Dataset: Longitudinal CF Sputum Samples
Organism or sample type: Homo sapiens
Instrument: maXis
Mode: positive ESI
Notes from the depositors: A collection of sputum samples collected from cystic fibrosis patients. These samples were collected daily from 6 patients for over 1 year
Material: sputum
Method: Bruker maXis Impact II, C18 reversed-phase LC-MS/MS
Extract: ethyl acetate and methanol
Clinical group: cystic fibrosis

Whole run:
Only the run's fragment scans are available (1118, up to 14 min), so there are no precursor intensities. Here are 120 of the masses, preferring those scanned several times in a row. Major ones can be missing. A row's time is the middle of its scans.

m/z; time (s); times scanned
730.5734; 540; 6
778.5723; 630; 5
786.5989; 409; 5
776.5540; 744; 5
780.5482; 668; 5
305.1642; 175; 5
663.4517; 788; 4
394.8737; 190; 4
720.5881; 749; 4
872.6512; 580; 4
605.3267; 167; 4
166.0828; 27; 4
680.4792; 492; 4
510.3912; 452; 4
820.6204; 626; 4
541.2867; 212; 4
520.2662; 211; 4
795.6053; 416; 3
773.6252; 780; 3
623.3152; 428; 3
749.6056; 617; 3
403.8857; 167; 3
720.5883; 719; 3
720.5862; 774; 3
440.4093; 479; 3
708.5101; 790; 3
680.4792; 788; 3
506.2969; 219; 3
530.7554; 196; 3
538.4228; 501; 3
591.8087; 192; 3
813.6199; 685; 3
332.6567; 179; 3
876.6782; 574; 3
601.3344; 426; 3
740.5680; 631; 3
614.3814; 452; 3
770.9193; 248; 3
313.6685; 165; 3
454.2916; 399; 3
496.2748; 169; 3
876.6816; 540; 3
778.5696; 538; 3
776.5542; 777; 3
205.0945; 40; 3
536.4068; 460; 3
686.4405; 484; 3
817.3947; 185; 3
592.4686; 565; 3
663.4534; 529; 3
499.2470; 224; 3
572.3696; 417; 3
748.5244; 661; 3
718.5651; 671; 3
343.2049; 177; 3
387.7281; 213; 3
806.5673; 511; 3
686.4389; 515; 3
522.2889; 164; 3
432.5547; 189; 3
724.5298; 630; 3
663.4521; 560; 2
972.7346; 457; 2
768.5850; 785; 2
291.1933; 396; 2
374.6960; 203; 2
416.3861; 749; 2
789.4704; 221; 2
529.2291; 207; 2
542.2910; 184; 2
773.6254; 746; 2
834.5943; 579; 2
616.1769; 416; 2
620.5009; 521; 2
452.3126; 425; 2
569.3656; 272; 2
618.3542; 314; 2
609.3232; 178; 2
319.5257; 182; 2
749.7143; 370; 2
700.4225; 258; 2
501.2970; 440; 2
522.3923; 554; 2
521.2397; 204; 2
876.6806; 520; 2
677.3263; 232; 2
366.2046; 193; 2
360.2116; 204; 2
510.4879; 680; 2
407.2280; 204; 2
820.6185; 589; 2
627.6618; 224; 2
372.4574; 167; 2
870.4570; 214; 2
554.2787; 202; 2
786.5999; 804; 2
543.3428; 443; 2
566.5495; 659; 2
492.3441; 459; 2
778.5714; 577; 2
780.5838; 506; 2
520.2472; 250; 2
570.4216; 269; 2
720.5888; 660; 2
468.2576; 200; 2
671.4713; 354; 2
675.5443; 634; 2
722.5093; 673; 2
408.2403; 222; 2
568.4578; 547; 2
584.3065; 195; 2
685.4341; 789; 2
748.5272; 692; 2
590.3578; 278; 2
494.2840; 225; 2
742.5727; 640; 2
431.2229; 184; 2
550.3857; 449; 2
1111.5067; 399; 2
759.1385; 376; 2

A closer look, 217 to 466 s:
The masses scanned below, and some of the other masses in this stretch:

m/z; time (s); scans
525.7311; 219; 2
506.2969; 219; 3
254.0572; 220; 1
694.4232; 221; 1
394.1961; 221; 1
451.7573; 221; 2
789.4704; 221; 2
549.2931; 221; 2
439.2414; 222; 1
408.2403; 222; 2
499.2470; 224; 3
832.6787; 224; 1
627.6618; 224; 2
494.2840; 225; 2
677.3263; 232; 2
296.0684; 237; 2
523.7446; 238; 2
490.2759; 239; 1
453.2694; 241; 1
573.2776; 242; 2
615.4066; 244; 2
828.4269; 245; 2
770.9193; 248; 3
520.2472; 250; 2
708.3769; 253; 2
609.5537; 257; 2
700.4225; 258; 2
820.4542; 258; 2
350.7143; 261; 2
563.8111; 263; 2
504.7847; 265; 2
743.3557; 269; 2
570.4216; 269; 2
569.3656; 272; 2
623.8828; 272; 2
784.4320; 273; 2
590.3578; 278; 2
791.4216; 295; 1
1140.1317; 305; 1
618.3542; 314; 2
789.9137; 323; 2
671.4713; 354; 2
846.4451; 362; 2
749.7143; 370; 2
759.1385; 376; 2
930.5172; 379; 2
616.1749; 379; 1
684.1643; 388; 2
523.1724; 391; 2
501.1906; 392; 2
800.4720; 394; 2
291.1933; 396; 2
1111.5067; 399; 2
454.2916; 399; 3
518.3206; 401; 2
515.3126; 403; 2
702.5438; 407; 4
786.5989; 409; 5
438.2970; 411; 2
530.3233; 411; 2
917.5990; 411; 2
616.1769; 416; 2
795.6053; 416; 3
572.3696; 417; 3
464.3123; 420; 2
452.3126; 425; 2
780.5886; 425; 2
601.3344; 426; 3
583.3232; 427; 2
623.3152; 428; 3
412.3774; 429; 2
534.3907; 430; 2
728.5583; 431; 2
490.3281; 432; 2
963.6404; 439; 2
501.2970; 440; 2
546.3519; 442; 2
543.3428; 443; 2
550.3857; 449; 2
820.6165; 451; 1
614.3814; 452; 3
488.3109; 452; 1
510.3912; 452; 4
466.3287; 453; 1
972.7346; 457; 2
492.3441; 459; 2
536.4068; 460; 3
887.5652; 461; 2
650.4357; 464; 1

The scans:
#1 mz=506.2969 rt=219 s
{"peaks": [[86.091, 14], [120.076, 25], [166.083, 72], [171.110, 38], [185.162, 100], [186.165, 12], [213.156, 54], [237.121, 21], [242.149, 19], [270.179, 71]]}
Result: Ion C25H40N5O6+, likely [M+H]+ of C25H39N5O6; structure open. (p = 0.90). Likely class: Polypeptides.
Peaks: 270.179: C13H24N3O3+; 242.149: C11H20N3O3+; 120.076: C3H10N3O2+

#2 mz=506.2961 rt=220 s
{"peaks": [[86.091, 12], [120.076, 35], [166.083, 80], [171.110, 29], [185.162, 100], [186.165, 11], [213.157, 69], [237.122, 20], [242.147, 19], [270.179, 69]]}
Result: Ion C25H40N5O6+, likely [M+H]+ of C25H39N5O6; structure open. (p = 0.90). Likely class: Polypeptides.
Peaks: 270.179: C13H24N3O3+; 242.147: C6H20N5O5+; 237.122: C12H17N2O3+; 166.083: C4H12N3O4+; 120.076: C3H10N3O2+

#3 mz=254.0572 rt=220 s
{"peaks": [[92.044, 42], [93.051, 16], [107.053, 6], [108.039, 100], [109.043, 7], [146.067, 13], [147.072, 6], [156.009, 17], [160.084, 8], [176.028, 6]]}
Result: Tentative composition C10H12N3O3S+. A better scan would help confirm this. (p = 0.70)

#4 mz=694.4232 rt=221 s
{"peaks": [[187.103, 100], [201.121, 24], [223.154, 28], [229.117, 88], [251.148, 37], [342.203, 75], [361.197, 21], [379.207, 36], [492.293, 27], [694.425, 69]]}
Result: Ion C32H56N9O8+, likely [M+H]+ of C32H55N9O8; structure open. A better scan would help confirm this. (p = 0.85)

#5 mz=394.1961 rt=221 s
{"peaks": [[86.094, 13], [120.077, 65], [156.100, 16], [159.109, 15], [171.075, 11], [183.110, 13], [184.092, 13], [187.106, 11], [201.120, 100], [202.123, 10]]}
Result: Tentative composition C19H28N3O6+. Much of the strong signal is not assigned to this ion.

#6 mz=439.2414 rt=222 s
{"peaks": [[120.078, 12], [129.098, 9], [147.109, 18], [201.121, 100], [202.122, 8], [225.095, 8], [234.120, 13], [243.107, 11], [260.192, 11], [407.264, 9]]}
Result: Tentative composition C22H35N2O7+. A better scan would help confirm this. Much of the strong signal is not assigned to this ion.

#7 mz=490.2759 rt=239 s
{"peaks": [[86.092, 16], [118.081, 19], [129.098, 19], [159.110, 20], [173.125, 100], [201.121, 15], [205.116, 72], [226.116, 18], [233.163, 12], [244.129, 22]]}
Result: Tentative composition C22H40N3O9+. The call may need more than this one scan. Much of the strong signal is not assigned to this ion.

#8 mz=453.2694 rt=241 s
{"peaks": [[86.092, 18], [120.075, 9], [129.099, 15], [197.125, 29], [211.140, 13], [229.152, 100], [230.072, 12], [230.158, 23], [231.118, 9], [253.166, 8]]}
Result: Tentative composition C22H37N4O6+. This ion alone may not settle the call. Much of the strong signal is not assigned to this ion.

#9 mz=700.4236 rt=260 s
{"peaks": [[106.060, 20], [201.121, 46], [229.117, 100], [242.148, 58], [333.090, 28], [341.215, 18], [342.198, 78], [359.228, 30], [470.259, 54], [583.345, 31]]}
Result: The ion is C32H58N7O10+. (p = 0.96). Likely class: Carboxylic acids and derivatives.
Peaks: 359.228: C16H31N4O5+; 242.148: C11H20N3O3+

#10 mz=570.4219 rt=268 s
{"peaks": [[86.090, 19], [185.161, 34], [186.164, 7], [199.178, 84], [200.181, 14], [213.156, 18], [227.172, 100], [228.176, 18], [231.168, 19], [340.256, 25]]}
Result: Ion C29H56N5O6+, likely [M+H]+ of C29H55N5O6; structure open. (p = 0.97)

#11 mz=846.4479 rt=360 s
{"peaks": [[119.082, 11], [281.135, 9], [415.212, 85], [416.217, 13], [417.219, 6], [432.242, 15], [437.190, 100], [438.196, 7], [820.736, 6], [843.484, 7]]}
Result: Tentative composition C48H64NO12+. This ion alone may not settle the call. (p = 0.65).
Peaks: 437.190: C33H25O+; 432.242: C17H38NO11+; 415.212: C24H31O6+

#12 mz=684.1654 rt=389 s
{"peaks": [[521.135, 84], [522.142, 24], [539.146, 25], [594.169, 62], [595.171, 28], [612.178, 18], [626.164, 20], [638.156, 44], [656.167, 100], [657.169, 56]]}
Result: Mass differences fit CO to 656.167, CH2O2 to 638.156.

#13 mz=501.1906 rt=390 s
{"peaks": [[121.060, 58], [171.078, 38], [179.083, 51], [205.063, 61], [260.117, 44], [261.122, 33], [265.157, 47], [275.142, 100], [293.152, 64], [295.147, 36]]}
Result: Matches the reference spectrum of Fluticasone propionate. Formula C25H31F3O5S, ion [M+H]+, structure CCC(=O)OC1(C(=O)SCF)C(C)CC2C3CC(F)C4=CC(=O)C=CC4(C)C3(F)C(O)CC21C. Belongs to Lipids and lipid-like molecules / Steroids and steroid derivatives.
Peaks: 205.063: C15H9O+

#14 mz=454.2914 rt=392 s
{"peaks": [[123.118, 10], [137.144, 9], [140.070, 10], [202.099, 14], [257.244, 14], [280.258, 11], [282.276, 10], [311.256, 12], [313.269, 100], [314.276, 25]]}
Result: Level 3: LPE 16:0 | C21H44NO7P | [M+H]+.
Peaks: 311.256: C19H35O3+; 282.276: C18H36NO+ (C3H9O6P lost); 140.070: C7H10NO2+

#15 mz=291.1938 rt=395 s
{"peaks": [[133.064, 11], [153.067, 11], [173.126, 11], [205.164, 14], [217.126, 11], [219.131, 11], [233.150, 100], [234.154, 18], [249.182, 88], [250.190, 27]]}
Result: The ion is C18H27O3+. A better scan would help confirm this. Much of the strong signal is not assigned to this ion.

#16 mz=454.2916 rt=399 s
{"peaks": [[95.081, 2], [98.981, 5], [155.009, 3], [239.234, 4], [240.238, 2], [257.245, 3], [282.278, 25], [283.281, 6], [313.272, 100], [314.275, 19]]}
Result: Lipid: LPE 16:0 (C21H44NO7P, [M+H]+).
Peaks: 313.272: C19H37O3+ (C2H8NO4P lost); 282.278: C18H36NO+ (C3H9O6P lost)

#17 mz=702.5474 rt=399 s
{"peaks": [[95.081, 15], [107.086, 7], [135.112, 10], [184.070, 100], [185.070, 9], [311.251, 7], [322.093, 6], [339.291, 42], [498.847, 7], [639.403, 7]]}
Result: The ion is C39H77NO7P+. A better scan would help confirm this.

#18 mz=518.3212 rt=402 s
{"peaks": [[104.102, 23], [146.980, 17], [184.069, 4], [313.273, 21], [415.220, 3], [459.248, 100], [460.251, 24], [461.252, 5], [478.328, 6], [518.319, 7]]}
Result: The ion is C24H50NNaO7P+. (p = 1.00).
Peaks: 518.319: C24H50NNaO7P+ precursor; 459.248: C21H41NaO7P+ (C3H9N lost); 313.273: C19H37O3+

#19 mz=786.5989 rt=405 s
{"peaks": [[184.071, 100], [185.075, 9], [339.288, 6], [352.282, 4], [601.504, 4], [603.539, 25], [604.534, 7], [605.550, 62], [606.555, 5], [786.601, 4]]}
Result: phosphatidylcholine; PC 36:2; C44H84NO8P; [M+H]+. Only the total of carbons and double bonds is known.
Peaks: 786.601: C44H85NO8P+ precursor; 605.550: C39H73O4+ (C5H12NO4P lost); 339.288: C21H39O3+

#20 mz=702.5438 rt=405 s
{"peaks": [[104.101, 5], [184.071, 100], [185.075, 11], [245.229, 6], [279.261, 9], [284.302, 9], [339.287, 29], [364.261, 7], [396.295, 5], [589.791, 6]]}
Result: Tentative composition C39H77NO7P+. (p = 0.75). Likely class: Glycerophospholipids.
Peaks: 339.287: C21H39O3+; 184.071: C5H15NO4P+

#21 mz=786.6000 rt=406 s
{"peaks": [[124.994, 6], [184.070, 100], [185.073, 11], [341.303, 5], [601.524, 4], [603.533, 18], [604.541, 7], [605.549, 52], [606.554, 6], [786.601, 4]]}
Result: The ion is C44H85NO8P+.

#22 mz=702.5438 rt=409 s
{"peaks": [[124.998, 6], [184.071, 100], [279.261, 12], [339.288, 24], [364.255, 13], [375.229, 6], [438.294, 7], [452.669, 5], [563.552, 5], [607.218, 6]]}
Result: Tentative composition C39H77NO7P+. (p = 0.75). Likely class: Glycerophospholipids.
Peaks: 438.294: C21H45NO6P+; 339.288: C21H39O3+; 184.071: C5H15NO4P+

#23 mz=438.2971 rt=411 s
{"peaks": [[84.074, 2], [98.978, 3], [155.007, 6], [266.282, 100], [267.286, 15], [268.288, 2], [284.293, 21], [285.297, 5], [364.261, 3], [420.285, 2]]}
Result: [M+H]+ of C21H44NO6P. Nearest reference: LPE O-16:1; the fit is partial.
Peaks: 420.285: C21H43NO5P+ (H2O lost); 364.261: C18H39NO4P+ (C3H6O2 lost); 284.293: C18H38NO+ (C3H7O5P lost); 266.282: C18H36N+ (C3H9O6P lost)

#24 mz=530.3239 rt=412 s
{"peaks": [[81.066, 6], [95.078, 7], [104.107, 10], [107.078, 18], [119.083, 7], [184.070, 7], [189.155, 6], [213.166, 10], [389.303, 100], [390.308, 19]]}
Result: The ion is C27H49NO7P+. (p = 0.98). Likely class: Glycerophospholipids.
Peaks: 389.303: C25H41O3+ (C2H8NO4P lost); 104.107: C5H14NO+

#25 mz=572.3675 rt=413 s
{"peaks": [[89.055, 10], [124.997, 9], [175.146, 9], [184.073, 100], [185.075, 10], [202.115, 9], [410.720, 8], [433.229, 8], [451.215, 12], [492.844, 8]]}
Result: Tentative composition C30H55NO7P+. (p = 0.87).
Peaks: 184.073: C5H15NO4P+; 175.146: C13H19+

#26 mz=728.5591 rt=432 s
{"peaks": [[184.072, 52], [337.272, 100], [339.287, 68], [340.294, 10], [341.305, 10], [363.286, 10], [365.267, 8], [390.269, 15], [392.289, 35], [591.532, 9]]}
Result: The ion is C41H79NO7P+. (p = 1.00). Likely class: Glycerophospholipids.
Peaks: 591.532: C38H71O4+ (C3H8NO3P lost); 392.289: C20H43NO4P+; 365.267: C22H37O4+; 363.286: C23H39O3+; 341.305: C21H41O3+; 339.287: C21H39O3+; 337.272: C21H37O3+; 184.072: C5H15NO4P+

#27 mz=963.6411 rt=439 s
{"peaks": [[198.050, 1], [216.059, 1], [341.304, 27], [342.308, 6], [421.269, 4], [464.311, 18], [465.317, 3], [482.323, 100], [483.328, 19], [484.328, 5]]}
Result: The ion is C46H97N2O14P2+. (p = 0.95).
Peaks: 341.304: C21H41O3+

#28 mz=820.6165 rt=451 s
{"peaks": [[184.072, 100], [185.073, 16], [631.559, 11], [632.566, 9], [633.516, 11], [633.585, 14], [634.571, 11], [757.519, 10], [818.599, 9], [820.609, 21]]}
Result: Lipid: PC O-40:6 (C48H86NO7P, [M+H]+).
Peaks: 633.585: C41H77O4+ (C7H10NO3P lost); 633.516: C36H74O6P+ (C12H13NO lost); 184.072: C5H15NO4P+

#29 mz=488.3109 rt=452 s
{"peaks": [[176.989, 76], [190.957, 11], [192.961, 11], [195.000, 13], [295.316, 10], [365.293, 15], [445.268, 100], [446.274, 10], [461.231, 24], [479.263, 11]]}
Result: A weak lead: LPE O-18:1, C23H48NO6P, [M+Na]+.

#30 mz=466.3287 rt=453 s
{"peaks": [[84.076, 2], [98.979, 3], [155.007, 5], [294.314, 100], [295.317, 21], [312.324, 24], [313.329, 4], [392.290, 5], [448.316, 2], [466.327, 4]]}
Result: Appears at about the same time as scan 29, and the two masses fit one molecule, C23H48NO6P, as [M+Na]+ there and [M+H]+ here. That would make the ion C23H49NO6P+.
Peaks: 466.327: C23H49NO6P+ precursor; 392.290: C20H43NO4P+ (C3H6O2 lost); 312.324: C20H42NO+ (C3H7O5P lost); 294.314: C20H40N+ (C3H9O6P lost)
Ranked candidates for C23H48NO6P [M+H]+: CCCCCCCCC=CCCCCCCCCNCCOP(=O)(O)OCC(O)CO (in silico) (9%); not listed (91%)

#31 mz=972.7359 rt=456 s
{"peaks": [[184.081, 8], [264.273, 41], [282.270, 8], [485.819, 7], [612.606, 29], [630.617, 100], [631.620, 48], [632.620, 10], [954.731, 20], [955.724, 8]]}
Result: Likely the lipid Hex2Cer 42:2;O2 (C54H101NO13, [M+H]+). (p = 0.87).
Peaks: 630.617: C42H80NO2+; 612.606: C42H78NO+; 184.081: C5H14NO6+

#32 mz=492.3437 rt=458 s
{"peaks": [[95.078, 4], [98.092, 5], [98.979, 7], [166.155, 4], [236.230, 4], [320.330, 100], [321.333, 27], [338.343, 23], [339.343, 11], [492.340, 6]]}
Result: Likely the lipid LPE O-20:2 (C25H50NO6P, [M+H]+). (p = 0.84).
Peaks: 492.340: C25H51NO6P+ precursor; 338.343: C22H44NO+ (C3H7O5P lost); 320.330: C22H42N+ (C3H9O6P lost)

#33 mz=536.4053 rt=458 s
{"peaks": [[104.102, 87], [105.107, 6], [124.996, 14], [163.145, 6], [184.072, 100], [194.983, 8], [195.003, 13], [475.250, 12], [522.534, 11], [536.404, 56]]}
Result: The ion is C28H59NO6P+. A better scan would help confirm this.

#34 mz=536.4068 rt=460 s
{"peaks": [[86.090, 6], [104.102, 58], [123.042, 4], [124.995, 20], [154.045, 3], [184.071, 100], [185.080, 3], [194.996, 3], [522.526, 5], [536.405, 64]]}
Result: The ion is C28H59NO6P+. A better scan would help confirm this. Much of the strong signal is not assigned to this ion.

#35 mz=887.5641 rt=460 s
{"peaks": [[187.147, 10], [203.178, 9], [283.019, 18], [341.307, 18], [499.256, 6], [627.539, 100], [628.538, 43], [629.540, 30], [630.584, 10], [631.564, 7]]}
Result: Tentative composition C47H84O13P+. (p = 0.80). Likely class: Glycerophospholipids.
Peaks: 631.564: C41H75O4+; 499.256: C25H39O10+; 341.307: C21H41O3+; 283.019: C8H12O9P+; 203.178: C15H23+; 187.147: C14H19+

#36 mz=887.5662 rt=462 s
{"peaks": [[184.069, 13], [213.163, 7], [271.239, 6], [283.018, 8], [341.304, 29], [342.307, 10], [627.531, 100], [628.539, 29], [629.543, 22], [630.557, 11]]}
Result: A weak lead: PI 38:4, C47H83O13P, [M+H]+. (p = 0.51).
Peaks: 627.531: C41H71O4+; 341.304: C21H41O3+; 213.163: C16H21+

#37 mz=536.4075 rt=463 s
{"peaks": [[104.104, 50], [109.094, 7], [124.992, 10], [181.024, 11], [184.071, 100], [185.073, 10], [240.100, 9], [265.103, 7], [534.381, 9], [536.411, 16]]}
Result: Ion C28H59NO6P+, likely [M+H]+ of C28H58NO6P; structure open. (p = 0.84). Likely class: Glycerophospholipids.
Peaks: 536.411: C28H59NO6P+ precursor; 184.071: C5H15NO4P+; 181.024: C5H10O5P+

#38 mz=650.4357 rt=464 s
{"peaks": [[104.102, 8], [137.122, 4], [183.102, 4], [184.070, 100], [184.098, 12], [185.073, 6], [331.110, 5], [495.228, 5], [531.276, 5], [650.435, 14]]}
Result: Tentative composition C33H65NO9P+.

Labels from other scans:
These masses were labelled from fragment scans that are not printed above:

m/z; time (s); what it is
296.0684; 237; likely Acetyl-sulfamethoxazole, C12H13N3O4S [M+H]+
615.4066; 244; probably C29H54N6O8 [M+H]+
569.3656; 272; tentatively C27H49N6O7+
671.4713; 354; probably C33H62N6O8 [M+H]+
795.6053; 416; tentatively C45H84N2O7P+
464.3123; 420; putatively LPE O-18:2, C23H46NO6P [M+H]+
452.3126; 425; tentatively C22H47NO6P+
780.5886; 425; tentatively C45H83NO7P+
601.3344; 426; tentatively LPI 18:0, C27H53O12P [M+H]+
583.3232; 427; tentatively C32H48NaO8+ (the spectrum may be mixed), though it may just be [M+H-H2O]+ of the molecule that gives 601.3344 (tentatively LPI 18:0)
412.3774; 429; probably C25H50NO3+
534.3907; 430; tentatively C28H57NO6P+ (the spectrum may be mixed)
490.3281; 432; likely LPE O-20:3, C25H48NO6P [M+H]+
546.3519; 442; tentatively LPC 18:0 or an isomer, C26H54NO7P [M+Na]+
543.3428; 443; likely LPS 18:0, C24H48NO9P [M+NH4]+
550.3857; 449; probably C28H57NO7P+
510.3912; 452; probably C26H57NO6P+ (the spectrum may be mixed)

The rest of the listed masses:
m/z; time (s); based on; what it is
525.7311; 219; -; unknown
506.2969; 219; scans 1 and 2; probably C25H39N5O6 [M+H]+
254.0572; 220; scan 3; tentatively C10H12N3O3S+
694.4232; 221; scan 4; probably C32H55N9O8 [M+H]+
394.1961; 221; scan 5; tentatively C19H28N3O6+ (the spectrum may be mixed)
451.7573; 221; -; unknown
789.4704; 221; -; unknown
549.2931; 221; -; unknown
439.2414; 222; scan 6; tentatively C22H35N2O7+ (the spectrum may be mixed)
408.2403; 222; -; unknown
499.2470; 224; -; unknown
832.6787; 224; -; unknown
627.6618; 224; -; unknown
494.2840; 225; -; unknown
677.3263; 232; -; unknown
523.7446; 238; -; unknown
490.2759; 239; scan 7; tentatively C22H40N3O9+ (the spectrum may be mixed)
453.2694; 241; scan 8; tentatively C22H37N4O6+ (the spectrum may be mixed)
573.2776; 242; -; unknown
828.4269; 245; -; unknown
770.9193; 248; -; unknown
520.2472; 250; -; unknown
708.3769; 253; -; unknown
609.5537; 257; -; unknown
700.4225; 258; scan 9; C32H58N7O10+
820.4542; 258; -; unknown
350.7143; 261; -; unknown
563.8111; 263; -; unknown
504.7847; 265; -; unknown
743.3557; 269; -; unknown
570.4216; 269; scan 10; probably C29H55N5O6 [M+H]+
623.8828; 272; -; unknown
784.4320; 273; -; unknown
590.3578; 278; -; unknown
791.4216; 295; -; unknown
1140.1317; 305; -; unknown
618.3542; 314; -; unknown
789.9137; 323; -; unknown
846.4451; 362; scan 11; tentatively C48H64NO12+
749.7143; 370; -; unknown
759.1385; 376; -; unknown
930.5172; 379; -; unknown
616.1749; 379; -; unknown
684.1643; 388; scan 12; unknown
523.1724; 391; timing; probably [M+Na]+ of the molecule that gives 501.1906 (putatively Fluticasone propionate)
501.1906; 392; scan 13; putatively Fluticasone propionate, C25H31F3O5S [M+H]+
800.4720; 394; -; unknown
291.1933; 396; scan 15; probably C18H27O3+ (the spectrum may be mixed)
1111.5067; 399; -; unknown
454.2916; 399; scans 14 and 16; LPE 16:0, C21H44NO7P [M+H]+
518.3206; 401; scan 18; C24H50NNaO7P+
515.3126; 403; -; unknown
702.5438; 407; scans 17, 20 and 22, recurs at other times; probably C39H77NO7P+ (perhaps background, or a peak's tail)
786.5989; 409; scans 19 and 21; PC 36:2, C44H84NO8P [M+H]+
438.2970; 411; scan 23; tentatively LPE O-16:1 or an isomer, C21H44NO6P [M+H]+
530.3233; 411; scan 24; C27H49NO7P+
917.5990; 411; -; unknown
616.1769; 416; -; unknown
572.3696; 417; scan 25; tentatively C30H55NO7P+
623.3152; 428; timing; probably [M+Na]+ of the molecule that gives 601.3344 (tentatively LPI 18:0)
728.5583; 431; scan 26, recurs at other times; C41H79NO7P+ (perhaps background, or a peak's tail)
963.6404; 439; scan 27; C46H97N2O14P2+
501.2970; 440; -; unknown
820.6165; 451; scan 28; PC O-40:6, C48H86NO7P [M+H]+
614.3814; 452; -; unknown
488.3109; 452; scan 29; tentatively LPE O-18:1, C23H48NO6P [M+Na]+
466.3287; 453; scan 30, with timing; probably [M+H]+ of the molecule that gives 488.3109 (tentatively LPE O-18:1)
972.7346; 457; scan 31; likely Hex2Cer 42:2;O2, C54H101NO13 [M+H]+
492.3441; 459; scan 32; likely LPE O-20:2, C25H50NO6P [M+H]+
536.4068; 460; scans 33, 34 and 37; probably C28H58NO6P [M+H]+
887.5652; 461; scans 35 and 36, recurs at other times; tentatively PI 38:4, C47H83O13P [M+H]+ (perhaps background, or a peak's tail)
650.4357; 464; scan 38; tentatively C33H65NO9P+

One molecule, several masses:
- At 392 s, 2 masses probably come from one molecule, putatively Fluticasone propionate (C25H31F3O5S): 501.1906 [M+H]+ and 523.1724 [M+Na]+.
- At 426 s, 2 masses probably come from one molecule, tentatively LPI 18:0 (C27H53O12P): 601.3344 [M+H]+ and 623.3152 [M+Na]+.
- At 452 s, 2 masses probably come from one molecule, tentatively LPE O-18:1 (C23H48NO6P): 488.3109 [M+Na]+ and 466.3287 [M+H]+.